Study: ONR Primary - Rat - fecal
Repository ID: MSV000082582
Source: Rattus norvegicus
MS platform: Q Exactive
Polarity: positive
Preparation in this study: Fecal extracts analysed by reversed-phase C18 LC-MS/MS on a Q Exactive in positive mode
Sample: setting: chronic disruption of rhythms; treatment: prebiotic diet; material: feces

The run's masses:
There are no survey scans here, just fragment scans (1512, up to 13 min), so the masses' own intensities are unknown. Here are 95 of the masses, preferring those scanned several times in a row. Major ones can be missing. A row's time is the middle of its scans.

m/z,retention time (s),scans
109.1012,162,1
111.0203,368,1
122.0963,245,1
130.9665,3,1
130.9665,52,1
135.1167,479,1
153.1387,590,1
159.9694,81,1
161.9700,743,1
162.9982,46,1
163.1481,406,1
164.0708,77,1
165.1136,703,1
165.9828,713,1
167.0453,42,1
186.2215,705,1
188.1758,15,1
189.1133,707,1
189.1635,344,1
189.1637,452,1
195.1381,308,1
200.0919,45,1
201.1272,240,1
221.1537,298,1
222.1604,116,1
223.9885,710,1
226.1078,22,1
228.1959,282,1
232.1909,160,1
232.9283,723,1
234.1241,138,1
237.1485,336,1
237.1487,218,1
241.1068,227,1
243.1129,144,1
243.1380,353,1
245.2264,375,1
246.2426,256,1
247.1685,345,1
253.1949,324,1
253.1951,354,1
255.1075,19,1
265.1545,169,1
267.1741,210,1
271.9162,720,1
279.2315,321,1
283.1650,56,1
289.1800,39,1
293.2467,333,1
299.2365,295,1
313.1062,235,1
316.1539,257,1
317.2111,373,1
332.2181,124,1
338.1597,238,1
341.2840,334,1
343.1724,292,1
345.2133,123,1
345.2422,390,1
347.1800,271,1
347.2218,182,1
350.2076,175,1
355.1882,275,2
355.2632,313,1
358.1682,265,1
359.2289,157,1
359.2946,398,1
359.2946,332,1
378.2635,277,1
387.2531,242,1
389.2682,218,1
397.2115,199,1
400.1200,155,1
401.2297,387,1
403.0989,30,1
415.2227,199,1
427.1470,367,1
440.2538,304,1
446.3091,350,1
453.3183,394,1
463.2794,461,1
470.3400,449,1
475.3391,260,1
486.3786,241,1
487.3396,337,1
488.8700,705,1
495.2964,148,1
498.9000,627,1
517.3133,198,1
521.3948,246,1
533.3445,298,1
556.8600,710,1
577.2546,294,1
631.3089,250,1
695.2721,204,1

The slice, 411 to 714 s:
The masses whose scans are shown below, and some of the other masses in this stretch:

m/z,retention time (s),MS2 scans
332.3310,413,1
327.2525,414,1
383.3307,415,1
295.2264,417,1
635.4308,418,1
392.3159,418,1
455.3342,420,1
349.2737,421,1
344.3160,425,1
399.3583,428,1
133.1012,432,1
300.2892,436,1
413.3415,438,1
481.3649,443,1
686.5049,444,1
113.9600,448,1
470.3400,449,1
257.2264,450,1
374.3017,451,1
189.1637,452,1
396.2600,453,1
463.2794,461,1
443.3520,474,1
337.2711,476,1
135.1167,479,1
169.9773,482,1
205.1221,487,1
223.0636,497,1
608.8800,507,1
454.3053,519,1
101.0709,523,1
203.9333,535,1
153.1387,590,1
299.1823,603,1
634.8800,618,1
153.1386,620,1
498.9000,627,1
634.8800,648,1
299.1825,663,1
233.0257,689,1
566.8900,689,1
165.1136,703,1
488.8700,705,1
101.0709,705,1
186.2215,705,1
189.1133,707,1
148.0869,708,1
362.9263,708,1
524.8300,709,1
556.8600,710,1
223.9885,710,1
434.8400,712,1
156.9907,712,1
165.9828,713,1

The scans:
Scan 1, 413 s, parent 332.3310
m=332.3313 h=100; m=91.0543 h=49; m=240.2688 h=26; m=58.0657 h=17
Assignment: Composition C23H42N+; not identified further. Class: Benzene and substituted derivatives.
Assigned peaks: 58.0657: C3H8N+; 91.0543: C7H7+; 240.2688: C16H34N+ (C7H8 lost); 332.3313: C23H42N+ precursor

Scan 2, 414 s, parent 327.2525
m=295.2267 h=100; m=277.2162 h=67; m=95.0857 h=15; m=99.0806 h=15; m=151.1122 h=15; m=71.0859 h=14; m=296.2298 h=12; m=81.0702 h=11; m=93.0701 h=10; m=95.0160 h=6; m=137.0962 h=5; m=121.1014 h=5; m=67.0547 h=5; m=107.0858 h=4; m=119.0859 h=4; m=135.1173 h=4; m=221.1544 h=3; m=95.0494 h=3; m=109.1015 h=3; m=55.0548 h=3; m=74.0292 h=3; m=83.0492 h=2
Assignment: Likely formula C19H34O4 ([M+H]+, ion C19H35O4+).
Assigned peaks: 67.0547: C5H7+; 71.0859: C5H11+; 81.0702: C6H9+; 93.0701: C7H9+; 95.0857: C7H11+; 99.0806: C6H11O+; 107.0858: C8H11+; 121.1014: C9H13+; 137.0962: C9H13O+ (C10H22O3 lost); 151.1122: C10H15O+ (C9H20O3 lost); 277.2162: C18H29O2+; 295.2267: C18H31O3+ (CH4O lost)

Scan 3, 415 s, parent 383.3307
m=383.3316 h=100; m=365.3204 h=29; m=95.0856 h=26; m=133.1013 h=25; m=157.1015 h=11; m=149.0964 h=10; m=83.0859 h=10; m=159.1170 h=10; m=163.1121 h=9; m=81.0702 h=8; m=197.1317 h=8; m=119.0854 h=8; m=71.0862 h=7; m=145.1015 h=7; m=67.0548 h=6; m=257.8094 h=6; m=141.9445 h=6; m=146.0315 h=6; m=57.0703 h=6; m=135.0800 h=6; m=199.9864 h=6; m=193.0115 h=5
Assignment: Composition C27H43O+; not identified further. Class: Steroids and steroid derivatives.
Assigned peaks: 57.0703: C4H9+; 67.0548: C5H7+; 71.0862: C5H11+; 81.0702: C6H9+; 83.0859: C6H11+; 95.0856: C7H11+; 119.0854: C9H11+; 133.1013: C10H13+; 135.0800: C9H11O+; 145.1015: C11H13+; 149.0964: C10H13O+; 157.1015: C12H13+; 159.1170: C12H15+; 163.1121: C11H15O+; 365.3204: C27H41+ (H2O lost); 383.3316: C27H43O+ precursor

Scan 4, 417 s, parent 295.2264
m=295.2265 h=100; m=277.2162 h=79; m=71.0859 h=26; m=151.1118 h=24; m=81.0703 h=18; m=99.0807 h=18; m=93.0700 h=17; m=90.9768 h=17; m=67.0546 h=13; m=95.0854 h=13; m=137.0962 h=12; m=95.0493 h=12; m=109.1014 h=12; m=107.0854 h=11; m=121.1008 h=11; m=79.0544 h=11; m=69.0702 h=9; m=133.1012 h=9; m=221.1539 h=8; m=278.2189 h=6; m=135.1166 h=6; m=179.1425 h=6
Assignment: Composition C18H31O3+; not identified further.
Assigned peaks: 67.0546: C5H7+; 69.0702: C5H9+; 71.0859: C5H11+; 79.0544: C6H7+; 81.0703: C6H9+; 93.0700: C7H9+; 95.0493: C6H7O+; 95.0854: C7H11+; 99.0807: C6H11O+ (C12H20O2 lost); 107.0854: C8H11+ (C10H20O3 lost); 109.1014: C8H13+ (C10H18O3 lost); 121.1008: C9H13+ (C9H18O3 lost); 133.1012: C10H13+ (C8H18O3 lost); 135.1166: C10H15+ (C8H16O3 lost); 137.0962: C9H13O+ (C9H18O2 lost); 151.1118: C10H15O+ (C8H16O2 lost); 179.1425: C12H19O+ (C6H12O2 lost); 221.1539: C14H21O2+ (C4H10O lost); 277.2162: C18H29O2+ (H2O lost); 295.2265: C18H31O3+ precursor

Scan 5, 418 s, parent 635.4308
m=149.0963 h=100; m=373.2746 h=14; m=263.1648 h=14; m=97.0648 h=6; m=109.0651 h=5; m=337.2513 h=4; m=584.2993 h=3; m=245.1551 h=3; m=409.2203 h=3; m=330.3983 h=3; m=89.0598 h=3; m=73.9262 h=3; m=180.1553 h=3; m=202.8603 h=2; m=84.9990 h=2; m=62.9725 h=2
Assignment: Small ions: 149.0963 C10H13O+, 97.0648 C6H9O+.

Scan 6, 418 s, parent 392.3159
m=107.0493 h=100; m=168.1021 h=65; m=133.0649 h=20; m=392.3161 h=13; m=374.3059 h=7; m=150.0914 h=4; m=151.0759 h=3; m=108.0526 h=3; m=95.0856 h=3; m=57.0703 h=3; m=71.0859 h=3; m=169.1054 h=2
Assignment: Likely formula C24H41NO3 ([M+H]+, ion C24H42NO3+). Class: Benzene and substituted derivatives.
Structure candidates for C24H41NO3 [M+H]+, most likely first: CCCCCCCCCCCCCCC(=O)NC(CO)Cc1ccc(O)cc1 (in silico) 0.16; not listed 0.84
Assigned peaks: 107.0493: C7H7O+; 133.0649: C9H9O+; 150.0914: C9H12NO+; 168.1021: C9H14NO2+; 374.3059: C24H40NO2+ (H2O lost); 392.3161: C24H42NO3+ precursor

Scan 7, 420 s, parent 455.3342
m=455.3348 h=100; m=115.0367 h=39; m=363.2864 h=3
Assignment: Likely formula C24H48O6 ([M+Na]+, ion C24H48NaO6+). Class: Fatty Acyls.
Assigned peaks: 115.0367: C3H8NaO3+; 363.2864: C21H40NaO3+ (C3H8O3 lost); 455.3348: C24H48NaO6+ precursor

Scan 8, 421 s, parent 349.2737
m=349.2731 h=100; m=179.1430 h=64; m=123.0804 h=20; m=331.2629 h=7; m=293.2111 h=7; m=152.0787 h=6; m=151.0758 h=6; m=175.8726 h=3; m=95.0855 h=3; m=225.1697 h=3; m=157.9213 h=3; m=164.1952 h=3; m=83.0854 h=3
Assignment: Composition C22H37O3+; not identified further.
Assigned peaks: 83.0854: C6H11+; 95.0855: C7H11+; 123.0804: C8H11O+; 151.0758: C9H11O2+ (C13H26O lost); 179.1430: C12H19O+ (C10H18O2 lost); 293.2111: C18H29O3+ (C4H8 lost); 331.2629: C22H35O2+ (H2O lost); 349.2731: C22H37O3+ precursor

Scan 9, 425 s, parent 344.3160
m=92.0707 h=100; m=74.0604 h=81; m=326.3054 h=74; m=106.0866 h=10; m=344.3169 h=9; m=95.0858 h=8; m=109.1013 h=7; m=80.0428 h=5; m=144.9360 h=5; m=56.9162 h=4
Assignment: Likely formula C20H41NO3 ([M+H]+, ion C20H42NO3+).
Assigned peaks: 74.0604: C3H8NO+; 92.0707: C3H10NO2+; 95.0858: C7H11+; 106.0866: C4H12NO2+; 109.1013: C8H13+; 326.3054: C20H40NO2+ (H2O lost); 344.3169: C20H42NO3+ precursor

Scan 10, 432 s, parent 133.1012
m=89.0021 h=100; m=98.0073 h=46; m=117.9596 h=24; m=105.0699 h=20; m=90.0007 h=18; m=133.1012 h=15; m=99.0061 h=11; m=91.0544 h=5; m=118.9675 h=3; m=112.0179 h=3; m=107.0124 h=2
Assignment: Composition C10H13+; not identified further. Some main peaks are unassigned, so the spectrum may be mixed.

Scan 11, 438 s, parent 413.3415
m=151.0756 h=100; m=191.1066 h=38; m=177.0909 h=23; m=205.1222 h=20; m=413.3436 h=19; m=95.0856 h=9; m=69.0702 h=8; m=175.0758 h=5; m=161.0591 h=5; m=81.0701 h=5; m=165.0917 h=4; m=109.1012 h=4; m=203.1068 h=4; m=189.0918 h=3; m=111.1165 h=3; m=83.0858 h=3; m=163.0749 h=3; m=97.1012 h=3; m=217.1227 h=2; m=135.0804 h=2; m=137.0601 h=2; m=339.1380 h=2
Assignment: Tentatively CC(C)=CCCC(C)CCCC(C)=CCCC1(C)CCc2cc(O)c(C)c(C)c2O1 or a related isomer (C28H44O2, [M+H]+). Class: Prenol lipids.
Structure candidates for C28H44O2 [M+H]+, most likely first: CC(C)=CCCC(C)CCCC(C)=CCCC1(C)CCc2cc(O)c(C)c(C)c2O1 0.38; CC(=CCCC1(C)CCc2c(C)c(O)cc(C)c2O1)CCC=C(C)CCCC(C)C 0.19; not listed 0.43
Assigned peaks: 69.0702: C5H9+; 81.0701: C6H9+; 95.0856: C7H11+; 151.0756: C9H11O2+; 161.0591: C10H9O2+; 175.0758: C11H11O2+; 177.0909: C11H13O2+; 191.1066: C12H15O2+; 205.1222: C13H17O2+; 413.3436: C28H45O2+ precursor

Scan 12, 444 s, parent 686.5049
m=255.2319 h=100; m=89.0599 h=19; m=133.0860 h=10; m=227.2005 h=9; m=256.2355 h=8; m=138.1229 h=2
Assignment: Tentatively CCCCCCCCCCCCCC(=O)OCCOCCOCCOCCOCCOCCOCCOCCOCCOCCO or a related isomer (C34H68O12, [M+NH4]+). Class: Fatty Acyls.
Assigned peaks: 89.0599: C4H9O2+; 133.0860: C6H13O3+; 227.2005: C14H27O2+; 255.2319: C16H31O2+

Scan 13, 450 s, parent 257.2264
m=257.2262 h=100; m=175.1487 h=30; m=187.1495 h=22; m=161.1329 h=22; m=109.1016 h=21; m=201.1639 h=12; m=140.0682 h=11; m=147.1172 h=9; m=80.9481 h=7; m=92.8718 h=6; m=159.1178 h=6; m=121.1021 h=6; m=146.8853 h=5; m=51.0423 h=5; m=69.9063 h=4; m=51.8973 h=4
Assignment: Composition C19H29+; not identified further. A better scan would help confirm this.
Structure candidates, most likely first: CC12CCCC=C1CCC1C2CCC2(C)C(O)CCC12 as [M+H-H2O]+ 0.06; Androstane-3,17-diol, CC12CCC3C(CCC4CC(O)CCC43C)C1CCC2O as [M+H-2H2O]+ 0.04; not listed 0.90
Assigned peaks: 109.1016: C8H13+ (C11H16 lost); 121.1021: C9H13+ (C10H16 lost); 147.1172: C11H15+ (C8H14 lost); 159.1178: C12H15+ (C7H14 lost); 161.1329: C12H17+ (C7H12 lost); 175.1487: C13H19+ (C6H10 lost); 201.1639: C15H21+ (C4H8 lost); 257.2262: C19H29+ precursor

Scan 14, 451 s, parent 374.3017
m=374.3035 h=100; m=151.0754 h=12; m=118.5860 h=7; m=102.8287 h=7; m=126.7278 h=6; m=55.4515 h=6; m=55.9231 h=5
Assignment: Best ion formula, uncertain: C22H41NNaO2+. Another ion of the same compound would help confirm this.

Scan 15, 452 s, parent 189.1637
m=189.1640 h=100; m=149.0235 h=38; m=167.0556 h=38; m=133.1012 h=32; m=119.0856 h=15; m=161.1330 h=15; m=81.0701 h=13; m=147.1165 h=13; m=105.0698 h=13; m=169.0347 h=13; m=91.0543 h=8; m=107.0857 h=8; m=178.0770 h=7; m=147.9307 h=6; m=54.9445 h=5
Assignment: Composition C14H21+; not identified further.
Assigned peaks: 81.0701: C6H9+ (C8H12 lost); 91.0543: C7H7+ (C7H14 lost); 105.0698: C8H9+ (C6H12 lost); 107.0857: C8H11+ (C6H10 lost); 119.0856: C9H11+ (C5H10 lost); 133.1012: C10H13+ (C4H8 lost); 147.1165: C11H15+ (C3H6 lost); 161.1330: C12H17+ (C2H4 lost); 189.1640: C14H21+ precursor

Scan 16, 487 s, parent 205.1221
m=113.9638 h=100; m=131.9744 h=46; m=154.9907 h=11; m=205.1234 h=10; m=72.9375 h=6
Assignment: Composition C13H17O2+; not identified further. Possibly formed in the source. Some main peaks are unassigned, so the spectrum may be mixed.

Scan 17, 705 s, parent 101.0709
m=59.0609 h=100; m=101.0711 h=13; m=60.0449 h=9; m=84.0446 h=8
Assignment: Likely formula C4H8N2O ([M+H]+, ion C4H9N2O+). Class: Carboxylic acids and derivatives.
Structure candidates for C4H8N2O [M+H]+, most likely first: N-(1-aminoethylidene)acetamide, CC(=O)N=C(C)N 0.20; N-(methyliminomethyl)acetamide, CN=CNC(C)=O 0.05; not listed 0.75
Assigned peaks: 59.0609: C2H7N2+ (C2H2O lost); 60.0449: C2H6NO+ (C2H3N lost); 84.0446: C4H6NO+ (NH3 lost); 101.0711: C4H9N2O+ precursor

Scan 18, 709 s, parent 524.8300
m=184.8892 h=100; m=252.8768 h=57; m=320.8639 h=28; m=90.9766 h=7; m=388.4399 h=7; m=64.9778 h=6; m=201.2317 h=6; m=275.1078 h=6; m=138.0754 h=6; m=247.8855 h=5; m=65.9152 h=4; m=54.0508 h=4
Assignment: Likely inorganic or metal-containing ion. A better scan would help confirm this.

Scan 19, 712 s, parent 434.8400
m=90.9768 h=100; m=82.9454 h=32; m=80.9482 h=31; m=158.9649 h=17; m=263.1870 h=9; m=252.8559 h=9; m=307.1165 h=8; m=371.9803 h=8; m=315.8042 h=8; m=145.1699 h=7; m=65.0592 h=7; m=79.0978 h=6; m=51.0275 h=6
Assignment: Likely inorganic or metal-containing ion.

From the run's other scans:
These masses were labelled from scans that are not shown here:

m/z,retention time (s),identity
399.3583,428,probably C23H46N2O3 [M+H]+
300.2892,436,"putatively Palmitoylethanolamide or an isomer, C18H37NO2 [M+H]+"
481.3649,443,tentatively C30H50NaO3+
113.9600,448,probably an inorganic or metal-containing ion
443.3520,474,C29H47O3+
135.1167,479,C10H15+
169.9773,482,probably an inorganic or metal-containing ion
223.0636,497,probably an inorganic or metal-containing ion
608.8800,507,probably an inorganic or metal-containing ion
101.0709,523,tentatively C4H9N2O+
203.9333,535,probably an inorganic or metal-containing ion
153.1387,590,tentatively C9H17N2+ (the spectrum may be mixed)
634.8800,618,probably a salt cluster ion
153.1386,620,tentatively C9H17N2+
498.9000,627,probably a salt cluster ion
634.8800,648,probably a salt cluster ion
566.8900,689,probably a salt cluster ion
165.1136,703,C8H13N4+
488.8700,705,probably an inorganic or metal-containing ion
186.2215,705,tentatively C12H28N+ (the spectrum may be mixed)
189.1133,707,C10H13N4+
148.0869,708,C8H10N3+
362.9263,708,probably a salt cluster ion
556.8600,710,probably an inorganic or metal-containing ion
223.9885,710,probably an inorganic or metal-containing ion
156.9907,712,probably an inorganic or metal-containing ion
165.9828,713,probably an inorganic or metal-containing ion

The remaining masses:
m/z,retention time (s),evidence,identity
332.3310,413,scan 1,C23H42N+
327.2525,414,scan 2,probably C19H34O4 [M+H]+
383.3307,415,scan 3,C27H43O+
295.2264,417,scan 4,C18H31O3+
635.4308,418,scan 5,not assigned
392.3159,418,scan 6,probably C24H41NO3 [M+H]+
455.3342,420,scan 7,probably C24H48O6 [M+Na]+
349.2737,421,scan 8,C22H37O3+
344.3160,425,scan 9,probably C20H41NO3 [M+H]+
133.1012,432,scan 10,probably C10H13+ (the spectrum may be mixed)
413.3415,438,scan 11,"tentatively CC(C)=CCCC(C)CCCC(C)=CCCC1(C)CCc2cc(O)c(C)c(C)c2O1 or an isomer, C28H44O2 [M+H]+"
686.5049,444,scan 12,"tentatively CCCCCCCCCCCCCC(=O)OCCOCCOCCOCCOCCOCCOCCOCCOCCOCCO or an isomer, C34H68O12 [M+NH4]+, usually a lab contaminant"
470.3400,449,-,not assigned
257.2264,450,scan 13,probably C19H29+
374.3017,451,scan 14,tentatively C22H41NNaO2+
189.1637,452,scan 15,C14H21+
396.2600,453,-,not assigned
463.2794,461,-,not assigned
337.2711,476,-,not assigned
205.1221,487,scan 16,probably C13H17O2+ (the spectrum may be mixed)
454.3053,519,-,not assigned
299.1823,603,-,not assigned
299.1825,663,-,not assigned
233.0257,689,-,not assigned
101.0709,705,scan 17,probably C4H8N2O [M+H]+
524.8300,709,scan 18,probably an inorganic or metal-containing ion
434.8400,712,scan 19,probably an inorganic or metal-containing ion